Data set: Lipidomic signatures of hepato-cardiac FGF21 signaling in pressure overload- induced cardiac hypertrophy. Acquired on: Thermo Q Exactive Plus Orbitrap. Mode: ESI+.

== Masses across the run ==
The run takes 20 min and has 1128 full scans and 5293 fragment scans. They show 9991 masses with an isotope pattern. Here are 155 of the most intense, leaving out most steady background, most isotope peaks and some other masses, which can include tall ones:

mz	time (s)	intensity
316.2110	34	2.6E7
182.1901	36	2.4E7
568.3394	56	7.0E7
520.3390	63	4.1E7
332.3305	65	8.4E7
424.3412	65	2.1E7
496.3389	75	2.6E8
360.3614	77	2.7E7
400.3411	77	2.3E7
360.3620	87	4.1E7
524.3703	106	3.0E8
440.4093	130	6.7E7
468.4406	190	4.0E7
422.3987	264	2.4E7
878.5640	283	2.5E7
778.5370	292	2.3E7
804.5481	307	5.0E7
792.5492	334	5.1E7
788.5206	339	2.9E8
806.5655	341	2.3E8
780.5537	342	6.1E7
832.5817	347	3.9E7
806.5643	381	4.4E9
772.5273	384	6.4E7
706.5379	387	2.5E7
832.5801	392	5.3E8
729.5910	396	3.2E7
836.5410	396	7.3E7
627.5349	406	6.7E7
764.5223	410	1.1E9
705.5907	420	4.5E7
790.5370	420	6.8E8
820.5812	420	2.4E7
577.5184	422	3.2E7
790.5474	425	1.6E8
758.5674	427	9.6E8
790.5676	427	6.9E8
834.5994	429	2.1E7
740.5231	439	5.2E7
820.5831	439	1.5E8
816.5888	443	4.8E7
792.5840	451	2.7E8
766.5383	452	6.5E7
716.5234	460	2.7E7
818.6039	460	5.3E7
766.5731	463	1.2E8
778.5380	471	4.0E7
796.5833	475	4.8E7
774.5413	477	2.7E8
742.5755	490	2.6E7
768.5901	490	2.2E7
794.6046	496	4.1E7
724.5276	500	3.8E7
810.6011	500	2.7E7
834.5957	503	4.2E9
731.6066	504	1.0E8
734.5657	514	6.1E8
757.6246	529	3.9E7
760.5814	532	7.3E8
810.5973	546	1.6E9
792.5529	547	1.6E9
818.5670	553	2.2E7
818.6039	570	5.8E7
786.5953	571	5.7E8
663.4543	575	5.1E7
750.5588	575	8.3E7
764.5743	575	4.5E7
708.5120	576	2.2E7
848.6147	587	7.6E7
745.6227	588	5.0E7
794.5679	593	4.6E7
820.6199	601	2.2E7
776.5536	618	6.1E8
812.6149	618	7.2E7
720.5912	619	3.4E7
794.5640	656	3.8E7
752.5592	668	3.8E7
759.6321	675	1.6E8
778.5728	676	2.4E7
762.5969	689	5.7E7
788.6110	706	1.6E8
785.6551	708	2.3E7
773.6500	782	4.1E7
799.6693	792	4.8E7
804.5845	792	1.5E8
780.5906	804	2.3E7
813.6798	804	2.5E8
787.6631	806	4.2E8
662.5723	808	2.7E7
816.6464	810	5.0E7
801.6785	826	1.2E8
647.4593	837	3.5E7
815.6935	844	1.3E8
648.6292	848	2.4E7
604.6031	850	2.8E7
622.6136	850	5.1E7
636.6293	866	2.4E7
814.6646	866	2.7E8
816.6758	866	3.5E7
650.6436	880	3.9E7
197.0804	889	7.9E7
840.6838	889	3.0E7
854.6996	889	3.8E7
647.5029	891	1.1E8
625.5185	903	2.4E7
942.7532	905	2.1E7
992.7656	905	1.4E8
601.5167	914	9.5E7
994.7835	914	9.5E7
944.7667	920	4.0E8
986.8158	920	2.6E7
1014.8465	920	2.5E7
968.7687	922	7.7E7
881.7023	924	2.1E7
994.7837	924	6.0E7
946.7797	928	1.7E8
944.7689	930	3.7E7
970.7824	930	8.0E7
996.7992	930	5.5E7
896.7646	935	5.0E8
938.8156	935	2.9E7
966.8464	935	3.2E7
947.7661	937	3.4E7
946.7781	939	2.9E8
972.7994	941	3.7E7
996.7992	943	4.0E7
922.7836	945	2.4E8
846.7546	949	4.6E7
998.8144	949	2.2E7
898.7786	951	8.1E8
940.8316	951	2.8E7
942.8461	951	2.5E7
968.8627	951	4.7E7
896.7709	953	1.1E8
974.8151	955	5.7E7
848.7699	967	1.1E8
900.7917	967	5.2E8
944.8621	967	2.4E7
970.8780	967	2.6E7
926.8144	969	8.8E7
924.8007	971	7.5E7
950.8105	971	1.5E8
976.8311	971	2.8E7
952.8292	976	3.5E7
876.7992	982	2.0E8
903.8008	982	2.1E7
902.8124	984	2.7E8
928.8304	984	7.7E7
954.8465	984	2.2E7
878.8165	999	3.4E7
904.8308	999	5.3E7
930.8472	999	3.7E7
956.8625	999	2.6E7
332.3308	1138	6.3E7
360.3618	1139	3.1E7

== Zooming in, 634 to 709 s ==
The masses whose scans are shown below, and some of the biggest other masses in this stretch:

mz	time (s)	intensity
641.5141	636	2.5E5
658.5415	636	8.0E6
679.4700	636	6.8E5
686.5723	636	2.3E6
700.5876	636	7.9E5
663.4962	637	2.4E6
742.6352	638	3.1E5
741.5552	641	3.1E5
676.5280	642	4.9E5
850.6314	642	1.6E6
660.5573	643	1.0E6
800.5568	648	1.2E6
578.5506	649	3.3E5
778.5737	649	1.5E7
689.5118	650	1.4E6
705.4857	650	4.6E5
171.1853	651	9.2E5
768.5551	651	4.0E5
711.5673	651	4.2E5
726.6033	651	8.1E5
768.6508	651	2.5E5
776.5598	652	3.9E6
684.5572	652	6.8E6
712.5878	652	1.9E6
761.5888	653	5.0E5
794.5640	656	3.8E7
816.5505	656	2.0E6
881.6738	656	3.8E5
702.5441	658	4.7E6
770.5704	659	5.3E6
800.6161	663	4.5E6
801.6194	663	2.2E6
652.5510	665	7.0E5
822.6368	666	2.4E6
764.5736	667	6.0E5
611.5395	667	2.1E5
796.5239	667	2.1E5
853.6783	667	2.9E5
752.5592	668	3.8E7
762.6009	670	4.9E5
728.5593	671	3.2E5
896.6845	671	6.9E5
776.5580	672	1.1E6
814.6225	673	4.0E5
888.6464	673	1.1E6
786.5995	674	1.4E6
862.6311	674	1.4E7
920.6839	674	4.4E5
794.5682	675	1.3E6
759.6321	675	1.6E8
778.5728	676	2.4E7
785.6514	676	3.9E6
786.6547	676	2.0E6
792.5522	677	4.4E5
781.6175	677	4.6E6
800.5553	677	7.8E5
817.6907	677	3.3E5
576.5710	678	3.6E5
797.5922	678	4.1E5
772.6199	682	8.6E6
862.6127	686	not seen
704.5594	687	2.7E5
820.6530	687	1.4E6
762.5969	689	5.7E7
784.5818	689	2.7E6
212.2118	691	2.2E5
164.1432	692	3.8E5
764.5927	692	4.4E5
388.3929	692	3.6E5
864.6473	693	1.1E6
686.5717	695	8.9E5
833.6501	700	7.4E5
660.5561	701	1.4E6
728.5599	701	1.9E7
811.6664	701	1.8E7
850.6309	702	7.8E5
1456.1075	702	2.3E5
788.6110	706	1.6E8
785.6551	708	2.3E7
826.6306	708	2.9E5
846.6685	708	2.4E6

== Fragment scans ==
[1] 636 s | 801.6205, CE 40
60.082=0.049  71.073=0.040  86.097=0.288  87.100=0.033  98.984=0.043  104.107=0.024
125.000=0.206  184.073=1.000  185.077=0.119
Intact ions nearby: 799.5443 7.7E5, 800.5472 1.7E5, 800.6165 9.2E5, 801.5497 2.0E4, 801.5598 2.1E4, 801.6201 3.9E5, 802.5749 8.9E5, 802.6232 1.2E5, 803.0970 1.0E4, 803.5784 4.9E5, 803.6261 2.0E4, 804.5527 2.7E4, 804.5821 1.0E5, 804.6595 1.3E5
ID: Ion formula probably C45H87NO8P+.

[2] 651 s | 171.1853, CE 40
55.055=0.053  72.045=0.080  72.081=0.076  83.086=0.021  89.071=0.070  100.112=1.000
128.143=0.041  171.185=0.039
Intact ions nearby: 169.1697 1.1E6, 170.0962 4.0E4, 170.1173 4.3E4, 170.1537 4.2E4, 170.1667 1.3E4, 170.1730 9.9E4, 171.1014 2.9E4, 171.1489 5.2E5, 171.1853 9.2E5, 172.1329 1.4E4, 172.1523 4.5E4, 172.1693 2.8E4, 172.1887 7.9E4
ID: C10H23N2+; most likely C10H22N2 as [M+H]+. No structure assigned. Estimated probability 0.89.
Annotated peaks: m/z 171.185 C10H23N2+ precursor; m/z 128.143 C8H18N+ (loss of C2H5N); m/z 100.112 C6H14N+ (loss of C4H9N); m/z 72.081 C4H10N+ (loss of C6H13N); m/z 55.055 C4H7+

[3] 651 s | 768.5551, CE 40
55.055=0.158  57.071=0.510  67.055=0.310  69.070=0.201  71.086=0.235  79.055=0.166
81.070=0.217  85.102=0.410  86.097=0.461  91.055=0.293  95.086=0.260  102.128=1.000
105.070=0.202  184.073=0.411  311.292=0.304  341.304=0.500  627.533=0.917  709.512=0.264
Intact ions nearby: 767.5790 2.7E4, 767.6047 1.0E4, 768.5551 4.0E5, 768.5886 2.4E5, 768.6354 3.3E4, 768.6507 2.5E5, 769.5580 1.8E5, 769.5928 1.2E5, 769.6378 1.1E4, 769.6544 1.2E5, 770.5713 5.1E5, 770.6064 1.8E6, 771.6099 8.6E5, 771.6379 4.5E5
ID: Ion formula probably C43H79NO8P+. Estimated probability 0.74. Likely class: Glycerophospholipids. The spectrum may be mixed.
Annotated peaks: m/z 627.533 C41H71O4+; m/z 341.304 C21H41O3+; m/z 184.073 C5H15NO4P+; m/z 105.070 C8H9+; m/z 102.128 C6H16N+; m/z 95.086 C7H11+; m/z 91.055 C7H7+; m/z 86.097 C5H12N+; m/z 85.102 C6H13+; m/z 81.070 C6H9+; m/z 79.055 C6H7+; m/z 71.086 C5H11+; m/z 69.070 C5H9+; m/z 67.055 C5H7+; m/z 57.071 C4H9+; m/z 55.055 C4H7+

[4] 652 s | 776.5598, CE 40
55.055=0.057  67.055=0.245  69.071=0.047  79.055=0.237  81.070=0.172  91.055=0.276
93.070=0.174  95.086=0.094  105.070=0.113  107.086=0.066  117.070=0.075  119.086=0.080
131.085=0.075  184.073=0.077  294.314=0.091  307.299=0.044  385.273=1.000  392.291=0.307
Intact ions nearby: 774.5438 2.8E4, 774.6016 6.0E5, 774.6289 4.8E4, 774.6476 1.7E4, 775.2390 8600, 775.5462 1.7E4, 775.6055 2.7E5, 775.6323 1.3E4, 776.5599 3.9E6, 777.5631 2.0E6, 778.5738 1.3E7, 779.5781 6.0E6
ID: Ion formula probably C45H79NO7P+. Estimated probability 0.85. Likely class: Glycerophospholipids.
Annotated peaks: m/z 392.291 C20H43NO4P+; m/z 307.299 C21H39O+; m/z 184.073 C5H15NO4P+; m/z 131.085 C10H11+; m/z 119.086 C9H11+; m/z 117.070 C9H9+; m/z 107.086 C8H11+; m/z 105.070 C8H9+; m/z 95.086 C7H11+; m/z 93.070 C7H9+; m/z 91.055 C7H7+; m/z 81.070 C6H9+; m/z 79.055 C6H7+; m/z 69.071 C5H9+; m/z 67.055 C5H7+; m/z 55.055 C4H7+

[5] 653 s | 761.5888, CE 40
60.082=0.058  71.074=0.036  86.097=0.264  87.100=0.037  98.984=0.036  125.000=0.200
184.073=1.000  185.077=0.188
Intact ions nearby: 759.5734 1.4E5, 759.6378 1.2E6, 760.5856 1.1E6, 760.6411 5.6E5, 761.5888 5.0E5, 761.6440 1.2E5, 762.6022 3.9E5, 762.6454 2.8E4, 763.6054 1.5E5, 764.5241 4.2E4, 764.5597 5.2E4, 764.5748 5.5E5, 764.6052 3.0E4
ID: Ion formula C42H83NO8P+; adduct and structure open. Estimated probability 0.97. Likely class: Glycerophospholipids. The selected precursor is its M+1 isotope peak.

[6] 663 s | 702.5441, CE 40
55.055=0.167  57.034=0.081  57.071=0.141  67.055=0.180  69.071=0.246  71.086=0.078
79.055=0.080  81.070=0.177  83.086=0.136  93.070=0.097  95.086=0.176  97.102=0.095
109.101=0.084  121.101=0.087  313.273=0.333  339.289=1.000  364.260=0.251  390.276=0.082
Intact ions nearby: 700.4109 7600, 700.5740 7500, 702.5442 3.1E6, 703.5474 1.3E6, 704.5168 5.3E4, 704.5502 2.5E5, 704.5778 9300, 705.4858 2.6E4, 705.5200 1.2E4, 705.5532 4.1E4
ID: Ion formula C39H77NO7P+; adduct and structure open. Estimated probability 0.99.
Annotated peaks: m/z 390.276 C20H41NO4P+; m/z 364.260 C18H39NO4P+; m/z 339.289 C21H39O3+; m/z 313.273 C19H37O3+; m/z 121.101 C9H13+; m/z 109.101 C8H13+; m/z 97.102 C7H13+; m/z 95.086 C7H11+; m/z 93.070 C7H9+; m/z 83.086 C6H11+; m/z 81.070 C6H9+; m/z 79.055 C6H7+; m/z 71.086 C5H11+; m/z 69.071 C5H9+; m/z 67.055 C5H7+; m/z 57.071 C4H9+; m/z 57.034 C3H5O+; m/z 55.055 C4H7+

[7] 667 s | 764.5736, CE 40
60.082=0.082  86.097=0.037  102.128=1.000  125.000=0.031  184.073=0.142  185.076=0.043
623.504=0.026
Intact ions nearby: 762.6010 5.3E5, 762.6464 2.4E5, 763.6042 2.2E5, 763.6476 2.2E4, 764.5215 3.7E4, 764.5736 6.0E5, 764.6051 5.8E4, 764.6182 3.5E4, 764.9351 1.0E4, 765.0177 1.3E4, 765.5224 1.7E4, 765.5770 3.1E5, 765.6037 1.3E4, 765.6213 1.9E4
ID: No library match. No confident formula. Small ions: 102.128 C6H16N+, 60.082 C3H10N+.

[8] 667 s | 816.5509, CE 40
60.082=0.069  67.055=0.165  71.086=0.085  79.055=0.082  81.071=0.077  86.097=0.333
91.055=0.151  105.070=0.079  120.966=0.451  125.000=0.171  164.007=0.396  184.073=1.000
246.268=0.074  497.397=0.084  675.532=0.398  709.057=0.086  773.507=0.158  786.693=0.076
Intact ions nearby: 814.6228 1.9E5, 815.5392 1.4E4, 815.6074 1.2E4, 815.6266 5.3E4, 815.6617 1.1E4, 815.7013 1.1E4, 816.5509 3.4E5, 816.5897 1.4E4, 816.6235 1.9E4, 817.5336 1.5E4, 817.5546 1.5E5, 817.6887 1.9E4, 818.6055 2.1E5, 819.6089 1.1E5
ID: Ion formula probably C45H80NNaO8P+. Estimated probability 0.52. Likely class: Glycerophospholipids.
Annotated peaks: m/z 773.507 C43H75NaO8P+ (loss of C2H5N); m/z 105.070 C8H9+; m/z 91.055 C7H7+; m/z 86.097 C5H12N+; m/z 81.071 C6H9+; m/z 79.055 C6H7+; m/z 71.086 C5H11+; m/z 67.055 C5H7+; m/z 60.082 C3H10N+

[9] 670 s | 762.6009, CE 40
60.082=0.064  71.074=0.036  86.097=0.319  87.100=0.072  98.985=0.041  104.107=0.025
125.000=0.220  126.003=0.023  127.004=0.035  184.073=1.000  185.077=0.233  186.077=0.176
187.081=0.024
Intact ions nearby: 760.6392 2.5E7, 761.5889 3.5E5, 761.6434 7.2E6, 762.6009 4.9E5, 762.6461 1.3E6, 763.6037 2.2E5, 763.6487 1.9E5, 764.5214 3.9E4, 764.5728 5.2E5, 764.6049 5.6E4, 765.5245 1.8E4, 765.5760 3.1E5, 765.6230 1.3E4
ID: [M+H]+ of PC 34:0, C42H84NO8P. Estimated probability 0.94.
Annotated peaks: m/z 184.073 C5H15NO4P+; m/z 125.000 C2H6O4P+; m/z 98.985 H4O4P+; m/z 86.097 C5H12N+; m/z 60.082 C3H10N+

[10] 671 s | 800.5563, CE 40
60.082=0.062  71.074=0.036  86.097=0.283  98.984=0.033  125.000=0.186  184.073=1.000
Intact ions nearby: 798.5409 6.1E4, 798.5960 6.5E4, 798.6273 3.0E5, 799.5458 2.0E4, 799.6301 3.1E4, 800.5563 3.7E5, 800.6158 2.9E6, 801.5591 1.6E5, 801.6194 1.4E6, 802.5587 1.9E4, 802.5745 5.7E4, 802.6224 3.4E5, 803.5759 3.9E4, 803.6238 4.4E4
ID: Ion formula C45H80NNaO7P+; adduct and structure open. Estimated probability 0.98. Likely class: Glycerophospholipids. Another ion of the same compound would help confirm this.
Annotated peaks: m/z 86.097 C5H12N+; m/z 60.082 C3H10N+

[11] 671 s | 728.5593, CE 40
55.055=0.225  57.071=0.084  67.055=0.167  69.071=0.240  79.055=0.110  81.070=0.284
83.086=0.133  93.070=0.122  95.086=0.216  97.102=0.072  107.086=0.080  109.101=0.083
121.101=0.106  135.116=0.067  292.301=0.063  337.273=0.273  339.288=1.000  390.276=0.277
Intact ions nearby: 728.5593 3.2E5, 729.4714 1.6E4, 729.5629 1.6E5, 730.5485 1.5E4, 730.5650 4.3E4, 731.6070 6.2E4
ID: Ion formula C41H79NO7P+; adduct and structure open. Estimated probability 1.00. Likely class: Glycerophospholipids.
Annotated peaks: m/z 390.276 C20H41NO4P+; m/z 292.301 C20H38N+; m/z 121.101 C9H13+; m/z 109.101 C8H13+; m/z 107.086 C8H11+; m/z 97.102 C7H13+; m/z 95.086 C7H11+; m/z 93.070 C7H9+; m/z 83.086 C6H11+; m/z 81.070 C6H9+; m/z 79.055 C6H7+; m/z 69.071 C5H9+; m/z 67.055 C5H7+; m/z 57.071 C4H9+; m/z 55.055 C4H7+

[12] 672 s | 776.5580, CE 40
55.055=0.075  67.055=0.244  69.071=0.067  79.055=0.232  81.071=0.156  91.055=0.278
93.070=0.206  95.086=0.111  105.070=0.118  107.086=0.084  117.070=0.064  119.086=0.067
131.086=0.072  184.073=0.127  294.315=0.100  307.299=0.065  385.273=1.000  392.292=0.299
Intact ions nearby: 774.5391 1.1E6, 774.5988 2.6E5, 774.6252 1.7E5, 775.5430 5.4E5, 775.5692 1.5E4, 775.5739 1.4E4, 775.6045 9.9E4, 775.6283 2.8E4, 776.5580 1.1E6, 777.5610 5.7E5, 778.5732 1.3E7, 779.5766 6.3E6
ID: Ion formula probably C45H79NO7P+. Estimated probability 0.85. Likely class: Glycerophospholipids.
Annotated peaks: m/z 392.292 C20H43NO4P+; m/z 307.299 C21H39O+; m/z 294.315 C20H40N+; m/z 184.073 C5H15NO4P+; m/z 131.086 C10H11+; m/z 119.086 C9H11+; m/z 117.070 C9H9+; m/z 107.086 C8H11+; m/z 105.070 C8H9+; m/z 95.086 C7H11+; m/z 93.070 C7H9+; m/z 91.055 C7H7+; m/z 81.071 C6H9+; m/z 79.055 C6H7+; m/z 69.071 C5H9+; m/z 67.055 C5H7+; m/z 55.055 C4H7+

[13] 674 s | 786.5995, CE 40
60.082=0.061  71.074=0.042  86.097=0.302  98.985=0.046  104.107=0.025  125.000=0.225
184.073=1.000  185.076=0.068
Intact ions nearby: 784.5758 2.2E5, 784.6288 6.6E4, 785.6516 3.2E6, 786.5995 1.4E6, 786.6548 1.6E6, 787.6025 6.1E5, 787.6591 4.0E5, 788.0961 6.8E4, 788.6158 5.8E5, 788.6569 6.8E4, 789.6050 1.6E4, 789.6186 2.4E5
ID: Ion formula C44H85NO8P+; adduct and structure open. Estimated probability 1.00. Likely class: Glycerophospholipids.
Annotated peaks: m/z 184.073 C5H15NO4P+; m/z 125.000 C2H6O4P+; m/z 98.985 H4O4P+; m/z 86.097 C5H12N+; m/z 60.082 C3H10N+

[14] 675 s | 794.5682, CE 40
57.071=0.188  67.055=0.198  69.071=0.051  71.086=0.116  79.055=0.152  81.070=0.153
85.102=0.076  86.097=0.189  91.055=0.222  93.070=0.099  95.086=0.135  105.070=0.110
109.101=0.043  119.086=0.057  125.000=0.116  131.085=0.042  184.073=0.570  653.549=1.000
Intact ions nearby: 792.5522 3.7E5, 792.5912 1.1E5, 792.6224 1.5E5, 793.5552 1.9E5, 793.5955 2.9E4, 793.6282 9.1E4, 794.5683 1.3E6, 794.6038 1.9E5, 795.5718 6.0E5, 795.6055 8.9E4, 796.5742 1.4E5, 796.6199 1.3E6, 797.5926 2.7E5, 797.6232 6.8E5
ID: Ion formula C45H81NO8P+; adduct and structure open. Estimated probability 1.00. Likely class: Glycerophospholipids.
Annotated peaks: m/z 184.073 C5H15NO4P+; m/z 131.085 C10H11+; m/z 125.000 C2H6O4P+; m/z 119.086 C9H11+; m/z 109.101 C8H13+; m/z 105.070 C8H9+; m/z 95.086 C7H11+; m/z 93.070 C7H9+; m/z 91.055 C7H7+; m/z 86.097 C5H12N+; m/z 85.102 C6H13+; m/z 81.070 C6H9+; m/z 79.055 C6H7+; m/z 71.086 C5H11+; m/z 69.071 C5H9+; m/z 67.055 C5H7+; m/z 57.071 C4H9+

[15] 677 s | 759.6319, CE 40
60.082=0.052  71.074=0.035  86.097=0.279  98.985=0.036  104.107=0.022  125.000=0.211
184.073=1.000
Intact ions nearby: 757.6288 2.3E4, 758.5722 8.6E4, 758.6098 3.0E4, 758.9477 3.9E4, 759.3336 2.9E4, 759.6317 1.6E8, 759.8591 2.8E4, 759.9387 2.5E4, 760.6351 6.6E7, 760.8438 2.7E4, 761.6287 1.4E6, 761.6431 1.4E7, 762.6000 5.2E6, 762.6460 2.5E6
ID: [M+H]+ of SM 38:1;O2, C43H87N2O6P. Estimated probability 0.95.
Annotated peaks: m/z 184.073 C5H15NO4P+; m/z 125.000 C2H6O4P+; m/z 86.097 C5H12N+; m/z 60.082 C3H10N+

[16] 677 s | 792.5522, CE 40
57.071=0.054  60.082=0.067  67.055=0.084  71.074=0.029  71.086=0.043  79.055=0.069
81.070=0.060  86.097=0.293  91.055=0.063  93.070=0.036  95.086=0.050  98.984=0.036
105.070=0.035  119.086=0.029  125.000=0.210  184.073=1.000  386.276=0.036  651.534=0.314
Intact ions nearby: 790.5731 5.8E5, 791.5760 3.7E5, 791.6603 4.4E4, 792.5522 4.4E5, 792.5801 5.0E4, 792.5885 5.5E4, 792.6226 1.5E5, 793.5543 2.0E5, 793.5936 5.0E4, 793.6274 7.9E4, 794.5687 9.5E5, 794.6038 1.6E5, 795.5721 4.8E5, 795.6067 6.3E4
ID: Ion formula probably C45H79NO8P+. Estimated probability 0.85. Likely class: Glycerophospholipids.
Annotated peaks: m/z 184.073 C5H15NO4P+; m/z 125.000 C2H6O4P+; m/z 95.086 C7H11+; m/z 91.055 C7H7+; m/z 86.097 C5H12N+; m/z 81.070 C6H9+; m/z 79.055 C6H7+; m/z 71.086 C5H11+; m/z 67.055 C5H7+; m/z 60.082 C3H10N+; m/z 57.071 C4H9+

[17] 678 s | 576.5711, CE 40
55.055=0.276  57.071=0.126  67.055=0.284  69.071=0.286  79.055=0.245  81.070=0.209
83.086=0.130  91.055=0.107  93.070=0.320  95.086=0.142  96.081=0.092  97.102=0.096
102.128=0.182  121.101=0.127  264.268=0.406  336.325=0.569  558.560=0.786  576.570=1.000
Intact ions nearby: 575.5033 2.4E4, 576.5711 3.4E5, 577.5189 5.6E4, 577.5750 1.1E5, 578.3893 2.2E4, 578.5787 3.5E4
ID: ceramide; Cer 18:1;O2/20:0; C38H75NO3; [M+H-H2O]+.
Annotated peaks: m/z 576.570 C38H74NO2+ precursor; m/z 558.560 C38H72NO+ (loss of H2O); m/z 336.325 C22H42NO+; m/z 264.268 C18H34N+; m/z 121.101 C9H13+; m/z 102.128 C6H16N+; m/z 97.102 C7H13+; m/z 96.081 C6H10N+; m/z 95.086 C7H11+; m/z 93.070 C7H9+; m/z 91.055 C7H7+; m/z 83.086 C6H11+; m/z 81.070 C6H9+; m/z 79.055 C6H7+; m/z 69.071 C5H9+; m/z 67.055 C5H7+; m/z 57.071 C4H9+; m/z 55.055 C4H7+

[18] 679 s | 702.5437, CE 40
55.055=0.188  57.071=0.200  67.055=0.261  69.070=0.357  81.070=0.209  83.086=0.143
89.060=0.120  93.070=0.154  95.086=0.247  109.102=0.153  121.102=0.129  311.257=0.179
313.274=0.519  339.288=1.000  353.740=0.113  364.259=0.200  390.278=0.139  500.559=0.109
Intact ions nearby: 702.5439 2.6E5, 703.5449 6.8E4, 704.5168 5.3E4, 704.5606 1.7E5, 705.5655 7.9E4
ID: Ion formula C39H77NO7P+; adduct and structure open. Estimated probability 0.98. Likely class: Glycerophospholipids.
Annotated peaks: m/z 390.278 C20H41NO4P+; m/z 313.274 C19H37O3+; m/z 311.257 C19H35O3+; m/z 121.102 C9H13+; m/z 109.102 C8H13+; m/z 95.086 C7H11+; m/z 93.070 C7H9+; m/z 83.086 C6H11+; m/z 81.070 C6H9+; m/z 69.070 C5H9+; m/z 67.055 C5H7+; m/z 57.071 C4H9+; m/z 55.055 C4H7+

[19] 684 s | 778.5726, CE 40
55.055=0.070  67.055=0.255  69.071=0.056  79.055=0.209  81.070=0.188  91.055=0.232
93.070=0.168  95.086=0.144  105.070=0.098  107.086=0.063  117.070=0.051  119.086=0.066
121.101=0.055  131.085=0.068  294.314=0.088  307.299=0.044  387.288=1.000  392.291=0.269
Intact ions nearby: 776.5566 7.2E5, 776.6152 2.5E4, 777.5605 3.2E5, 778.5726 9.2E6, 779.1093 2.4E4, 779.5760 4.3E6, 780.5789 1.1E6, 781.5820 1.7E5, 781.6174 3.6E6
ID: Ion formula C45H81NO7P+; adduct and structure open. Estimated probability 1.00. Likely class: Glycerophospholipids.
Annotated peaks: m/z 392.291 C24H40O4+•; m/z 387.288 C25H39O3+; m/z 307.299 C21H39O+; m/z 131.085 C10H11+; m/z 121.101 C9H13+; m/z 119.086 C9H11+; m/z 117.070 C9H9+; m/z 107.086 C8H11+; m/z 105.070 C8H9+; m/z 95.086 C7H11+; m/z 93.070 C7H9+; m/z 91.055 C7H7+; m/z 81.070 C6H9+; m/z 79.055 C6H7+; m/z 69.071 C5H9+; m/z 67.055 C5H7+; m/z 55.055 C4H7+

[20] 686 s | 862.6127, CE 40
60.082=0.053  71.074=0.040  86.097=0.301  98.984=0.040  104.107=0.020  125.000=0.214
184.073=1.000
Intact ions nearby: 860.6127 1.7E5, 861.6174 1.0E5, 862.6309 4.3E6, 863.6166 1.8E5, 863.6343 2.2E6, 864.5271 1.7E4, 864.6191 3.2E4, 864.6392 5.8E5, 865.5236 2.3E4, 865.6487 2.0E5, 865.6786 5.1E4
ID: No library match. No confident formula. Small ions: 86.097 C5H12N+, 60.082 C3H10N+.

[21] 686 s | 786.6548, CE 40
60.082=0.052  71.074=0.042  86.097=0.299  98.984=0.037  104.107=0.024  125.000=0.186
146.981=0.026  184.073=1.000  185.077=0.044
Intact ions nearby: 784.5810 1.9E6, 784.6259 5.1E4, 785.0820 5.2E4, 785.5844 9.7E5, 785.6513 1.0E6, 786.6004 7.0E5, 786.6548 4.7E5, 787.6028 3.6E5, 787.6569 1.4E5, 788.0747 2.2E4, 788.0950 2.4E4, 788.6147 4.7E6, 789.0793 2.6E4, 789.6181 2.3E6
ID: Probably SM 40:2;O2, C45H89N2O6P, as [M+H]+. The selected precursor is its M+1 isotope peak. Estimated probability 0.90. The spectrum may be mixed.

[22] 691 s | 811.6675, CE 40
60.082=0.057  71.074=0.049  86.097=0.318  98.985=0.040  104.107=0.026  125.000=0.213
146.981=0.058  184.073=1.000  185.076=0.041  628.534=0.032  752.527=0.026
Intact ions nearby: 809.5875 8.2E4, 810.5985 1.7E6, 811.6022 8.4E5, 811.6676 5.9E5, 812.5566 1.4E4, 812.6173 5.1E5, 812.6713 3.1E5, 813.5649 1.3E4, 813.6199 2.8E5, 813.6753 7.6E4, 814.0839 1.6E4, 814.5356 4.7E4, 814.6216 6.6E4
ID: Probably SM 42:3;O2, C47H91N2O6P, as [M+H]+. Estimated probability 0.78. The spectrum may be mixed.
Annotated peaks: m/z 184.073 C5H15NO4P+; m/z 125.000 C2H6O4P+; m/z 98.985 H4O4P+; m/z 86.097 C5H12N+; m/z 60.082 C3H10N+

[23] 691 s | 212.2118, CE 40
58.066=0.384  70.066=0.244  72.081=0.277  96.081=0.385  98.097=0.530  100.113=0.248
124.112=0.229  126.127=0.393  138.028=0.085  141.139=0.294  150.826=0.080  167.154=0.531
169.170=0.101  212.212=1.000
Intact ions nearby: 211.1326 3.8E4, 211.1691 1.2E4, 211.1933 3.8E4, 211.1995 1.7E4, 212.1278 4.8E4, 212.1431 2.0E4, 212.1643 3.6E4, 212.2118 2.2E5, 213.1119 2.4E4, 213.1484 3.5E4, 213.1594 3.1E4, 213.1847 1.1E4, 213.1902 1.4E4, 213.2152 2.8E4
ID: Ion formula C12H26N3+; adduct and structure open. Another ion of the same compound would help confirm this. Estimated probability 0.97.
Annotated peaks: m/z 212.212 C12H26N3+ precursor; m/z 169.170 C10H21N2+ (loss of C2H5N); m/z 141.139 C8H17N2+ (loss of C4H9N); m/z 126.127 C8H16N+ (loss of C4H10N2); m/z 124.112 C8H14N+ (loss of C4H12N2); m/z 100.113 C6H14N+; m/z 98.097 C6H12N+; m/z 96.081 C6H10N+; m/z 72.081 C4H10N+; m/z 70.066 C4H8N+; m/z 58.066 C3H8N+

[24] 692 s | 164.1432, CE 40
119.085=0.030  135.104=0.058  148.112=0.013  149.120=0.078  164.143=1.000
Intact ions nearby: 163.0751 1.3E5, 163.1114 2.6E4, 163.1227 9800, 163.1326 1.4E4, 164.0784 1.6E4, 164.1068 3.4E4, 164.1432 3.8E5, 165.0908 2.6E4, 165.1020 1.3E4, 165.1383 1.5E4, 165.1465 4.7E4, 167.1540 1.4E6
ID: C11H18N+; most likely C11H17N as [M+H]+. No structure assigned. Estimated probability 0.83.
Candidates for C11H17N [M+H]+, with the chance of each: 0.06 3,3-dimethyl-5,6,7,8-tetrahydro-2H-quinoline, CC1(C)C=C2CCCCC2=NC1; 0.06 5-ethenyl-6-ethyl-N-methylcyclohexa-1,5-dien-1-amine, C=CC1=C(CC)C(NC)=CCC1; 0.05 7-ethyl-N,N-dimethylcyclohepta-1,4,6-trien-1-amine, CCC1=CC=CCC=C1N(C)C; 0.04 2,4,6-triethylpyridine, CCc1cc(CC)nc(CC)c1; 0.79 none of these
Annotated peaks: m/z 164.143 C11H18N+ precursor; m/z 149.120 C10H15N+•; m/z 148.112 C10H14N+ (loss of CH4); m/z 135.104 C9H13N+•; m/z 119.085 C9H11+ (loss of C2H7N)

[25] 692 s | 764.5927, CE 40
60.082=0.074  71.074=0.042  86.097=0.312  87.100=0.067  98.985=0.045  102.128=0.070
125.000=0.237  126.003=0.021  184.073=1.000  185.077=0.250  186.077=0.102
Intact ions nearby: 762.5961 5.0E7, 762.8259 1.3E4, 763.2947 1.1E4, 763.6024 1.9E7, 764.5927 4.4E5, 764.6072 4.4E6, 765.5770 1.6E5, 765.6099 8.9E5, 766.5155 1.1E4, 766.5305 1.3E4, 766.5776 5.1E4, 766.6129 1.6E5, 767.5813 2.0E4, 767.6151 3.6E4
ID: Ion formula C43H84NNaO6P+; adduct and structure open. Another ion of the same compound would help confirm this. Estimated probability 0.93.
Annotated peaks: m/z 102.128 C6H16N+; m/z 86.097 C5H12N+; m/z 60.082 C3H10N+

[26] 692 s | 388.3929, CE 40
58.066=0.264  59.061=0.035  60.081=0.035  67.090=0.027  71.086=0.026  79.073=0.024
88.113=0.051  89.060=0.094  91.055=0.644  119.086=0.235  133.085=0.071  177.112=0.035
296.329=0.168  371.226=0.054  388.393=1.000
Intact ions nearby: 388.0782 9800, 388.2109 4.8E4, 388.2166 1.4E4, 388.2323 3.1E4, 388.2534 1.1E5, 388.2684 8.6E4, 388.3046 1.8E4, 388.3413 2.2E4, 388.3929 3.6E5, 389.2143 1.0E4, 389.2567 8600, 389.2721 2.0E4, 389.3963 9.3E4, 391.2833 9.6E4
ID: Likely N-Benzyldimethylstearyl ammonium, CCCCCCCCCCCCCCCCCC[N+](C)(C)Cc1ccccc1 or a close isomer (C27H50N, [M]+). Estimated probability 0.80. Likely class: Benzene and substituted derivatives.
Annotated peaks: m/z 388.393 C27H50N+ precursor; m/z 119.086 C9H11+; m/z 91.055 C7H7+; m/z 88.113 C5H14N+; m/z 71.086 C5H11+; m/z 60.081 C3H10N+; m/z 58.066 C3H8N+

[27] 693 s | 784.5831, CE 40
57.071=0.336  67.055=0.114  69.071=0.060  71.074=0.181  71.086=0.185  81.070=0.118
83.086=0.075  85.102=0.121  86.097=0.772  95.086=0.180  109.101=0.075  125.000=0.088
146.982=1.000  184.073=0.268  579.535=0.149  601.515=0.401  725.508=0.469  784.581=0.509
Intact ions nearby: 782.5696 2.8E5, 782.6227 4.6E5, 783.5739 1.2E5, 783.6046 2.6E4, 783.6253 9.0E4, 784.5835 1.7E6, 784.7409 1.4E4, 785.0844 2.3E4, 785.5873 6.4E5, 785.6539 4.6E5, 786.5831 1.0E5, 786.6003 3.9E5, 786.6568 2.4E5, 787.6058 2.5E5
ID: C42H84NO8P, [M+Na]+: PC 34:0 or an isomer (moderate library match). Sum composition; the individual chains are not resolved. Class: phosphatidylcholine.
Annotated peaks: m/z 784.581 C42H84NNaO8P+ precursor; m/z 146.982 C2H5NaO4P+; m/z 109.101 C8H13+; m/z 95.086 C7H11+; m/z 86.097 C5H12N+; m/z 85.102 C6H13+; m/z 83.086 C6H11+; m/z 81.070 C6H9+; m/z 71.086 C5H11+

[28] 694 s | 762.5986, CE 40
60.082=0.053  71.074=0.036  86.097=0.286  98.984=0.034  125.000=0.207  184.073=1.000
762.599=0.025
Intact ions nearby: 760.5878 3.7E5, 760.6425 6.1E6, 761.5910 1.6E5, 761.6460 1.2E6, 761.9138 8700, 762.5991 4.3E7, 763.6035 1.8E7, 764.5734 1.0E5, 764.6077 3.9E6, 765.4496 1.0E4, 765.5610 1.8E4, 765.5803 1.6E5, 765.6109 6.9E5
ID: Appears at about the same time as scan 27, and the two masses fit one molecule, C42H84NO8P, as [M+Na]+ there and [M+H]+ here. Lipid: PC 34:0 (C42H84NO8P, [M+H]+).
Annotated peaks: m/z 762.599 C42H85NO8P+ precursor; m/z 184.073 C5H15NO4P+; m/z 125.000 C2H6O4P+; m/z 86.097 C5H12N+; m/z 60.082 C3H10N+

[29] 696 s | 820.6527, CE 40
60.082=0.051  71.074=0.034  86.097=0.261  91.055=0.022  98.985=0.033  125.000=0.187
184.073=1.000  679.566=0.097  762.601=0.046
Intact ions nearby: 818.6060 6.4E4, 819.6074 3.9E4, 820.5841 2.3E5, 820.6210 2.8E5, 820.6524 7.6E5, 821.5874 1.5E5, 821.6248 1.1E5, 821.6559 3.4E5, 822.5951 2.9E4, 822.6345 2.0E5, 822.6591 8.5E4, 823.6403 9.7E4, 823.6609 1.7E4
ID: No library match. No confident formula. Small ions: 86.097 C5H12N+, 60.082 C3H10N+.

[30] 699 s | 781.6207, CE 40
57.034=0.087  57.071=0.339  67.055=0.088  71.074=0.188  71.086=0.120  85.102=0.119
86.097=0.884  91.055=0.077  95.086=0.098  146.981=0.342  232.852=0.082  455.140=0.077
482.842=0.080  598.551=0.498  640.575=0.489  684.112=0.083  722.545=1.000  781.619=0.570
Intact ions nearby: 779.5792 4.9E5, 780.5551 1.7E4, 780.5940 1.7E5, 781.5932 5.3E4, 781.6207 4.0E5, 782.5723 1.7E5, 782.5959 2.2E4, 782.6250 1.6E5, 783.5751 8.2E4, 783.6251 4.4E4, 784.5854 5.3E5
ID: Tentatively the lipid SM 38:1;O2 (C43H87N2O6P, [M+Na]+). Estimated probability 0.57.
Annotated peaks: m/z 781.619 C43H87N2NaO6P+ precursor; m/z 722.545 C40H78NNaO6P+ (loss of C3H9N); m/z 640.575 C37H80NNaO3P+; m/z 95.086 C7H11+; m/z 91.055 C7H7+; m/z 86.097 C5H12N+; m/z 85.102 C6H13+; m/z 71.086 C5H11+; m/z 67.055 C5H7+; m/z 57.071 C4H9+; m/z 57.034 C3H5O+

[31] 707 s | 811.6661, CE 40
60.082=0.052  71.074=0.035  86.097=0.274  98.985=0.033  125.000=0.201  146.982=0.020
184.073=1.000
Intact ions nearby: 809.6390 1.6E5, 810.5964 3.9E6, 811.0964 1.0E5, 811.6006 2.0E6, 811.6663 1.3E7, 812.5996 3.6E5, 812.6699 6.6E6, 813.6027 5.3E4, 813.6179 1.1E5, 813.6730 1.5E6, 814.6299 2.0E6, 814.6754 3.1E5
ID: Probably SM 42:3;O2, C47H91N2O6P, as [M+H]+. Estimated probability 0.78.
Annotated peaks: m/z 184.073 C5H15NO4P+; m/z 125.000 C2H6O4P+; m/z 86.097 C5H12N+; m/z 60.082 C3H10N+

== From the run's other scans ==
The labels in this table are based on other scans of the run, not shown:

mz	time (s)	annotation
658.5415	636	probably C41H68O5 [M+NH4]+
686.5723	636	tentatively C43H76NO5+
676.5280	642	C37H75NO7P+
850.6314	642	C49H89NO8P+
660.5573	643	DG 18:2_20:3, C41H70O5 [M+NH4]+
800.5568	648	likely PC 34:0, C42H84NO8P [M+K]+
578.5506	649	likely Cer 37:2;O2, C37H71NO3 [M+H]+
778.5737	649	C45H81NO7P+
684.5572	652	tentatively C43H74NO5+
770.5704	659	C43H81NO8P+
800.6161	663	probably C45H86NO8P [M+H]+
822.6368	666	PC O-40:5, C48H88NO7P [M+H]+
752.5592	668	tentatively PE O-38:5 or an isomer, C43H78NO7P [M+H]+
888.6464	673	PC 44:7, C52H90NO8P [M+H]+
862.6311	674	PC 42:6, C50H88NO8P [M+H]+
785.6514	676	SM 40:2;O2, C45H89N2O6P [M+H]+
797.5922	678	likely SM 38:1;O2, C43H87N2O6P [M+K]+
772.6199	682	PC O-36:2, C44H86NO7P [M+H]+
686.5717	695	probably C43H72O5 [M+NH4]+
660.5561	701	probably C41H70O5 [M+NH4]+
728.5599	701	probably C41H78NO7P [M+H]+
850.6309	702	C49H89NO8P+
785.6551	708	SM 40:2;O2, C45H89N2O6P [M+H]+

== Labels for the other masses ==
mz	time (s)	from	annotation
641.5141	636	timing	probably [M+H]+ of the molecule that gives 658.5415 (C41H68O5)
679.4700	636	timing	probably [M+K]+ of the molecule that gives 658.5415 (C41H68O5)
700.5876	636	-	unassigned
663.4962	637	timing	probably [M+Na]+ of the molecule that gives 658.5415 (C41H68O5)
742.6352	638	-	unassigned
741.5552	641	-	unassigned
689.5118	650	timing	probably [M+Na]+ of the molecule that gives 684.5572 (tentatively C43H70O5)
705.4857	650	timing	probably [M+K]+ of the molecule that gives 684.5572 (tentatively C43H70O5)
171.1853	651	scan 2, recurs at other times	probably C10H22N2 [M+H]+ (perhaps background, or a peak's tail)
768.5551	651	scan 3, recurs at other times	tentatively C43H79NO8P+ (the spectrum may be mixed) (perhaps background, or a peak's tail)
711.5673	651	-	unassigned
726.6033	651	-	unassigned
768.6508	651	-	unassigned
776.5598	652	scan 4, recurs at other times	tentatively C45H79NO7P+ (perhaps background, or a peak's tail)
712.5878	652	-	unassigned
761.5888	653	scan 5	perhaps an isotope peak of C42H83NO8P+
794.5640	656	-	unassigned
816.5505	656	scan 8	tentatively C45H80NNaO8P+
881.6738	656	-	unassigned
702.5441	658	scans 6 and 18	C39H77NO7P+
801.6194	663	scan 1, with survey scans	probably an isotope peak of 800.6161
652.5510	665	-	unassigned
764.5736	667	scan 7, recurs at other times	unassigned (perhaps background, or a peak's tail)
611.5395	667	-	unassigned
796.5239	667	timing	probably [M+2Na-H]+ of the molecule that gives 752.5592 (tentatively PE O-38:5 or an isomer)
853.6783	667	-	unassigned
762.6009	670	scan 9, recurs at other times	PC 34:0, C42H84NO8P [M+H]+ (perhaps background, or a peak's tail)
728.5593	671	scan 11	C41H79NO7P+
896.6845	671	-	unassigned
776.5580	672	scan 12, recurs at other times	tentatively C45H79NO7P+ (perhaps background, or a peak's tail)
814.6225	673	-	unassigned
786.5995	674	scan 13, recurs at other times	C44H85NO8P+ (perhaps background, or a peak's tail)
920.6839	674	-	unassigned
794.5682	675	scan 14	C45H81NO8P+
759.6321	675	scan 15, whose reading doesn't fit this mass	unassigned
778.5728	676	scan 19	C45H81NO7P+
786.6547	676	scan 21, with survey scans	probably an isotope peak of 785.6514
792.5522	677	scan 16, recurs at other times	tentatively C45H79NO8P+ (perhaps background, or a peak's tail)
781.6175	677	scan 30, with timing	probably [M+Na]+ of the molecule that gives 797.5922 (likely SM 38:1;O2)
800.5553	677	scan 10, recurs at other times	probably C45H80NNaO7P+ (perhaps background, or a peak's tail)
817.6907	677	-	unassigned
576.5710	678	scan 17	Cer 18:1;O2/20:0, C38H75NO3 [M+H-H2O]+
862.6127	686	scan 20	unassigned
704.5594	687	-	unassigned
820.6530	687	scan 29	unassigned
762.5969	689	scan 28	PC 34:0, C42H84NO8P [M+H]+
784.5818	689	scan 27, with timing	probably [M+Na]+ of the molecule that gives 762.5969 (PC 34:0)
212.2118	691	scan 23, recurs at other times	probably C12H26N3+ (perhaps background, or a peak's tail)
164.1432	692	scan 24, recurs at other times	probably C11H17N [M+H]+ (perhaps background, or a peak's tail)
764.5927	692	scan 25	probably C43H84NNaO6P+
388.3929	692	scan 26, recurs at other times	likely N-Benzyldimethylstearyl ammonium or an isomer, C27H50N [M]+, usually a lab contaminant (perhaps background, or a peak's tail)
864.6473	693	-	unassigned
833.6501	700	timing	probably [M+Na]+ of the molecule that gives 811.6664 (likely SM 42:3;O2)
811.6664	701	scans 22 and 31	likely SM 42:3;O2, C47H91N2O6P [M+H]+ (the spectrum may be mixed)
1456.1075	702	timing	probably [2M+H]+ of the molecule that gives 728.5599 (C41H78NO7P)
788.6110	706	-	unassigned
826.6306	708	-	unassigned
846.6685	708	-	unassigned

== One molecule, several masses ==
- At 636 s, 4 masses probably come from one molecule, C41H68O5: 658.5415 [M+NH4]+, 641.5141 [M+H]+, 663.4962 [M+Na]+ and 679.4700 [M+K]+.
- At 652 s, 3 masses probably come from one molecule, C43H70O5: 684.5572 [M+NH4]+, 689.5118 [M+Na]+ and 705.4857 [M+K]+.
- At 668 s, 2 masses probably come from one molecule, tentatively PE O-38:5 or an isomer (C43H78NO7P): 752.5592 [M+H]+ and 796.5239 [M+2Na-H]+.
- At 678 s, 2 masses probably come from one molecule, likely SM 38:1;O2 (C43H87N2O6P): 797.5922 [M+K]+ and 781.6175 [M+Na]+.
- At 689 s, 2 masses probably come from one molecule, PC 34:0 (C42H84NO8P): 762.5969 [M+H]+ and 784.5818 [M+Na]+.
- At 701 s, 2 masses probably come from one molecule, likely SM 42:3;O2 (C47H91N2O6P): 811.6664 [M+H]+ and 833.6501 [M+Na]+.
- At 701 s, 2 masses probably come from one molecule, C41H78NO7P: 728.5599 [M+H]+ and 1456.1075 [2M+H]+.